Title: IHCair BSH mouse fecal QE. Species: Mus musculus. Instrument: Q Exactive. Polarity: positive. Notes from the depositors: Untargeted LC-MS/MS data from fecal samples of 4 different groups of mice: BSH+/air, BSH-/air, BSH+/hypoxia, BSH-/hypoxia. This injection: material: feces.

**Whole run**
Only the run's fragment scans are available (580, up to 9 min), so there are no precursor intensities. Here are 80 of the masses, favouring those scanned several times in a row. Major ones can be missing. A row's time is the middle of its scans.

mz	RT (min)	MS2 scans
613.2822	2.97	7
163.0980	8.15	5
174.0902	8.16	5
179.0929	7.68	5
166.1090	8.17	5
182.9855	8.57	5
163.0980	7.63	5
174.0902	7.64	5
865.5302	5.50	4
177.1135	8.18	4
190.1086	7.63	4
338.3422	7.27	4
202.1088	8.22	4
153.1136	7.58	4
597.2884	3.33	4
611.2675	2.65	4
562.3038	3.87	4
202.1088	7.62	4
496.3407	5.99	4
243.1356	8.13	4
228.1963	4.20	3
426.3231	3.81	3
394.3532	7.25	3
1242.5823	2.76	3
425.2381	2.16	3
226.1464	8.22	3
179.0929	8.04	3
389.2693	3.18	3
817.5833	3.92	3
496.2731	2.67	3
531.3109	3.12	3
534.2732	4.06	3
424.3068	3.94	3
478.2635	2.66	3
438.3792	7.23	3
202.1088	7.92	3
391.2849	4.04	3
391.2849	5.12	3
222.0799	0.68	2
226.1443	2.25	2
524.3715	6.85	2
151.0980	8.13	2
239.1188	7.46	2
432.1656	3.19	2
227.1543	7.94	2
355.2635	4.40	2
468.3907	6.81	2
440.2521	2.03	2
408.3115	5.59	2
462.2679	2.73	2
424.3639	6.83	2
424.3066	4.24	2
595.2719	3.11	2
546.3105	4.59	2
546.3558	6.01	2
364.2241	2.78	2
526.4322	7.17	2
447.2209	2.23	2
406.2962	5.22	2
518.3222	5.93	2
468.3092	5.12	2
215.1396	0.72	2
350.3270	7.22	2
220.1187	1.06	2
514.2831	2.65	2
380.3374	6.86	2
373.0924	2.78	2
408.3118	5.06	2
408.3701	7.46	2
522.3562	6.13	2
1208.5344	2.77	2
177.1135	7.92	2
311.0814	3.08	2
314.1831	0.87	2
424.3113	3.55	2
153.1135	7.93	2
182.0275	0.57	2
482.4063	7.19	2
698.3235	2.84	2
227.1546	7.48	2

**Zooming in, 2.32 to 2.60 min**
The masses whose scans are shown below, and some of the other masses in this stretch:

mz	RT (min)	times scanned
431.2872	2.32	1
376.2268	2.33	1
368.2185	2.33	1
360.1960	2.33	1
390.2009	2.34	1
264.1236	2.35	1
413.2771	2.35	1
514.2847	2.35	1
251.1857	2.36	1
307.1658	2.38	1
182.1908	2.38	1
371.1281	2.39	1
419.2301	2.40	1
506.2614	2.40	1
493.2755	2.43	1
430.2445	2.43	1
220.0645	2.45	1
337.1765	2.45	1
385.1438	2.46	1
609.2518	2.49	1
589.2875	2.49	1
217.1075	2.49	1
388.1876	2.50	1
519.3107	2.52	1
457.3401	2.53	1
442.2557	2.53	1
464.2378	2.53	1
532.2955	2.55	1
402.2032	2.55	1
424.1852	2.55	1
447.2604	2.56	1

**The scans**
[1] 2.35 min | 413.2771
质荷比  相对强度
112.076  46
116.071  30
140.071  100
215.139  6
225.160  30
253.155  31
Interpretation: Best ion formula, uncertain: C20H37N4O5+. This scan alone may not settle the call. (p = 0.74)

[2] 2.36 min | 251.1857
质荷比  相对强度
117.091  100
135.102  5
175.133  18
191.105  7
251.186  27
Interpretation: C12H27O5+; most likely C12H26O5 as [M+H]+. No structure assigned. (p = 0.99). Class: Organooxygen compounds.
Candidates for C12H26O5 [M+H]+, with the chance of each:
29% CC(O)COCC(C)OC(C)COCC(C)O
18% Tetrapropylene glycol, CC(O)COC(C)COC(C)COC(C)CO
17% CC(O)COC(C)COCC(C)OCC(C)O
9% 1-[2-[2-(2-hydroxypropoxy)propoxy]propoxy]propan-2-ol, CC(O)COCC(C)OCC(C)OCC(C)O
9% 3-[3-[3-(3-hydroxypropoxy)propoxy]propoxy]propan-1-ol, OCCCOCCCOCCCOCCCO
18% none of these

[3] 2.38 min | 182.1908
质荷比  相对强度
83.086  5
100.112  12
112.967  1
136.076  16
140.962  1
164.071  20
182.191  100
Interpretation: The ion is C12H24N+.

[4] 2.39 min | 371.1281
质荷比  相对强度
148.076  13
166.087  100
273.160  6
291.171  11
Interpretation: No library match. Formula candidates: C16H23N2O6S+ 0.67. The first would be C16H22N2O6S as [M+H]+. If C16H23N2O6S+: fragments: 291.171 C16H23N2O3+, 273.160 C16H21N2O2+, 166.087 C9H12NO2+, 148.076 C9H10NO+. Precursor loses SO3 to 291.171.

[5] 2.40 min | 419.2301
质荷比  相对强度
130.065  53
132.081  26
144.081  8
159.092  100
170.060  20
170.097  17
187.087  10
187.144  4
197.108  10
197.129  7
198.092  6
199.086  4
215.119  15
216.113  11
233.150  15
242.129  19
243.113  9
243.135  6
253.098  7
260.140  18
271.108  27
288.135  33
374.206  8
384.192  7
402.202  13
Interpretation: Tentatively CC(C)CC(NC(=O)C(NC(=O)C(N)Cc1c[nH]c2ccccc12)C(C)O)C(=O)O or a related isomer (C21H30N4O5, [M+H]+). (p = 0.52).
Candidates for C21H30N4O5 [M+H]+, with the chance of each:
36% CC(C)CC(NC(=O)C(NC(=O)C(N)Cc1c[nH]c2ccccc12)C(C)O)C(=O)O
7% CCC(C)C(NC(=O)C(NC(=O)C(N)Cc1c[nH]c2ccccc12)C(C)O)C(=O)O
57% none of these

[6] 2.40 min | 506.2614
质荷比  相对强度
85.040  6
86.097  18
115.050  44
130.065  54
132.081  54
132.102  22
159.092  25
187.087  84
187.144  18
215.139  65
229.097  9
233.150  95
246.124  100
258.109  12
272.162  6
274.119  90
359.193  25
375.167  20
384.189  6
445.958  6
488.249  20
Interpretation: Fragment formulas: 274.119 C14H16N3O3+, 246.124 C13H16N3O2+, 233.150 C10H21N2O4+, 187.087 C11H11N2O+. C24H36N5O7+; most likely C24H35N5O7 as [M+H]+. No structure assigned. (p = 1.00).
Candidates for C24H35N5O7 [M+H]+, with the chance of each:
13% CC(C)CC(NC(=O)C(NC(=O)C(Cc1c[nH]c2ccccc12)NC(=O)C(N)CO)C(C)O)C(=O)O (in silico)
8% CCC(C)C(NC(=O)C(NC(=O)C(Cc1c[nH]c2ccccc12)NC(=O)C(N)CO)C(C)O)C(=O)O (in silico)
79% none of these

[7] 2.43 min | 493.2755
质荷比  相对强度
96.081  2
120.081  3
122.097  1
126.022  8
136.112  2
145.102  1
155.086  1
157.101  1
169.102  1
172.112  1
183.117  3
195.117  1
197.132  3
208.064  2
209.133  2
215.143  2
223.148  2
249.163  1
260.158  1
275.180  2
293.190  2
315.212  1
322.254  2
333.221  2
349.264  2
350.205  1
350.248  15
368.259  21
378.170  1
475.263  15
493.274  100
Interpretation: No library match. Formula candidates: C26H41N2O5S+ 0.18. Precursor loses H2O to 475.263. By mass alone: 172.112 C12H14N+, 155.086 C12H11+, 136.112 C9H14N+, 120.081 C8H10N+, 96.081 C6H10N+. Often a marker: 120.081 (phenylalanine immonium); isomers are possible.

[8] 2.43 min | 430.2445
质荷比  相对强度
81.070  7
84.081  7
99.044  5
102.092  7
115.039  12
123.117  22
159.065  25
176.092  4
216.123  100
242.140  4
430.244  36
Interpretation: Likely COC(=O)CCC(=O)OCCN1C(C)(C)CC(OC(=O)CCC(=O)OC)CC1(C)C (C21H35NO8, [M+H]+). (p = 0.78). Class: Carboxylic acids and derivatives.
Candidates for C21H35NO8 [M+H]+, with the chance of each:
78% COC(=O)CCC(=O)OCCN1C(C)(C)CC(OC(=O)CCC(=O)OC)CC1(C)C
22% none of these

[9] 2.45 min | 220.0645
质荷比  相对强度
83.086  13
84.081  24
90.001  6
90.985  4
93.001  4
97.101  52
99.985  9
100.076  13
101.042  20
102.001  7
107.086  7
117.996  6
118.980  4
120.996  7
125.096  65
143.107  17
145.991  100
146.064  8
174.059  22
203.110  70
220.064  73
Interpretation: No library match. Formula: undetermined. Precursor loses CH2O2 to 174.059. By mass alone: 125.096 C8H13O+, 100.076 C5H10NO+, 97.101 C7H13+, 84.081 C5H10N+, 83.086 C6H11+. Often a marker: 84.081 (lysine or pipecolate immonium); isomers are possible.

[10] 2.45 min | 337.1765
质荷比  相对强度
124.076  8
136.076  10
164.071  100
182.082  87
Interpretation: Best ion formula, uncertain: C17H25N2O5+. This ion alone may not settle the call. (p = 0.76)

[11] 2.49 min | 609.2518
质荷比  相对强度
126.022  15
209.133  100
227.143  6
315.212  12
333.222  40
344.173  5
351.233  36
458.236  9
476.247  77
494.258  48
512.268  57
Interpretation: Best ion formula, uncertain: C26H45N2O10S2+. (p = 0.76). Class: Steroids and steroid derivatives.
Candidates for C26H41NO10S2 [M+NH4]+, with the chance of each:
11% CC(CCC(=O)NCCS(=O)(=O)O)C1CCC2C3C(=O)CC4CC(=O)CCC4(C)C3CC(OS(=O)(=O)O)C12C (in silico)
4% CC(CCC(=O)NCCS(=O)(=O)O)C1CCC2C3C(OS(=O)(=O)O)CC4=CC(=O)CCC4(C)C3CC(O)C12C (in silico)
85% none of these

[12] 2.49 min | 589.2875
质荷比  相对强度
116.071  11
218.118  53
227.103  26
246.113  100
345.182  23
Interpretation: Fragments: 345.182 C19H25N2O4+, 246.113 C14H16NO3+, 227.103 C10H15N2O4+, 218.118 C13H16NO2+, 116.071 C5H10NO2+. Best ion formula, uncertain: C29H41N4O9+. (p = 0.69)

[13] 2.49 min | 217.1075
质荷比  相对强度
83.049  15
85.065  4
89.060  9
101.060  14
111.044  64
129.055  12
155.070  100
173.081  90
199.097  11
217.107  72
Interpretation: Fragments: 173.081 C8H13O4+, 155.070 C8H11O3+, 111.044 C6H7O2+. [M+H]+ of C10H16O5; best candidate, uncertain: Lactone G (AA-DEG), O=C1CCCCC(=O)OCCOCCO1. (p = 0.62).
Candidates for C10H16O5 [M+H]+, with the chance of each:
62% Lactone G (AA-DEG), O=C1CCCCC(=O)OCCOCCO1
38% none of these

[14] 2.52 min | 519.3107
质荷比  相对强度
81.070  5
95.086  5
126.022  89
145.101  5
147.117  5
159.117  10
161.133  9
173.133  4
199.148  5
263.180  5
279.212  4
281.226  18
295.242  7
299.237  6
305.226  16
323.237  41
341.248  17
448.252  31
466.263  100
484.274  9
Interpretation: Assigned ions: 466.263 C25H40NO5S+, 448.252 C25H38NO4S+, 126.022 C2H8NO3S+. C25H47N2O7S+; most likely C25H43NO7S as [M+NH4]+. No structure assigned. (p = 0.96). Class: Steroids and steroid derivatives.
Candidates for C25H43NO7S [M+NH4]+, with the chance of each:
16% CC(CC(=O)NCCS(=O)(=O)O)C1CCC2C3C(O)CC4CC(O)CCC4(C)C3CC(O)C12C
12% CC(CC(=O)NCCS(=O)(=O)O)C1CCC2C3C(O)C(O)C4CC(O)CCC4(C)C3CCC12C (in silico)
4% CC12CCC(O)CC1CC(O)C1C2CC(O)C2(C)C(CCCC(=O)NCCS(=O)(=O)O)CCC12
68% none of these

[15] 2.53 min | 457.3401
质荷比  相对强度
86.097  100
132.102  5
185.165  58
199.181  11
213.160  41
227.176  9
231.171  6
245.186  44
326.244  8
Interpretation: C23H45N4O5+; most likely C23H44N4O5 as [M+H]+. No structure assigned. (p = 0.98)

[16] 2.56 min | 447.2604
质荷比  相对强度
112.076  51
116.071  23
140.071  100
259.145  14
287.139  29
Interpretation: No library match. Formula candidates: C23H35N4O5+ 0.39. By mass alone: 140.071 C7H10NO2+, 116.071 C5H10NO2+, 112.076 C6H10NO+.

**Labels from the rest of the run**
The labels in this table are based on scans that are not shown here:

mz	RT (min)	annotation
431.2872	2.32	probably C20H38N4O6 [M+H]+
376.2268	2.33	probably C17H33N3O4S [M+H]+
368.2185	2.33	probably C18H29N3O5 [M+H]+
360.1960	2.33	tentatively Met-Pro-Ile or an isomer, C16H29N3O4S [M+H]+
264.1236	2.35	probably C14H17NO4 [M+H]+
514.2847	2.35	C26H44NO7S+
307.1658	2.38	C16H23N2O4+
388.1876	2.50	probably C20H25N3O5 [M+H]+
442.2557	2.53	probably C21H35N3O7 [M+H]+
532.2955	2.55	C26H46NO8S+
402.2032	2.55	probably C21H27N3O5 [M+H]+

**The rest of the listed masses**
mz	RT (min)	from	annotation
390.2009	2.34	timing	probably [M+Na]+ of the molecule that gives 368.2185 (C18H29N3O5)
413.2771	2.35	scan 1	tentatively C20H37N4O5+
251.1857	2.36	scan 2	probably C12H26O5 [M+H]+
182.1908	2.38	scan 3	probably C12H24N+
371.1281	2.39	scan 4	unknown
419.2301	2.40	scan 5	tentatively CC(C)CC(NC(=O)C(NC(=O)C(N)Cc1c[nH]c2ccccc12)C(C)O)C(=O)O or an isomer, C21H30N4O5 [M+H]+
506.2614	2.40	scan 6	probably C24H35N5O7 [M+H]+
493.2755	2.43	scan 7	unknown
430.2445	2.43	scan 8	likely COC(=O)CCC(=O)OCCN1C(C)(C)CC(OC(=O)CCC(=O)OC)CC1(C)C, C21H35NO8 [M+H]+, usually a lab contaminant
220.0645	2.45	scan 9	unknown
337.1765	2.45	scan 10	tentatively C17H25N2O5+
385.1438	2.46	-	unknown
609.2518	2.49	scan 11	tentatively C26H45N2O10S2+
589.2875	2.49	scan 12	tentatively C29H41N4O9+
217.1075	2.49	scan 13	tentatively Lactone G (AA-DEG), C10H16O5 [M+H]+, usually a lab contaminant
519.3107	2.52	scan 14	probably C25H43NO7S [M+NH4]+
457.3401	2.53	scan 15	probably C23H44N4O5 [M+H]+
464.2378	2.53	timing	probably [M+Na]+ of the molecule that gives 442.2557 (C21H35N3O7)
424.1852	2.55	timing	probably [M+Na]+ of the molecule that gives 402.2032 (C21H27N3O5)
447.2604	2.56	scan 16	unknown

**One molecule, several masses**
- At 2.33 min, 2 masses probably come from one molecule, C18H29N3O5: 368.2185 [M+H]+ and 390.2009 [M+Na]+.
- At 2.53 min, 2 masses probably come from one molecule, C21H35N3O7: 442.2557 [M+H]+ and 464.2378 [M+Na]+.
- At 2.55 min, 2 masses probably come from one molecule, C21H27N3O5: 402.2032 [M+H]+ and 424.1852 [M+Na]+.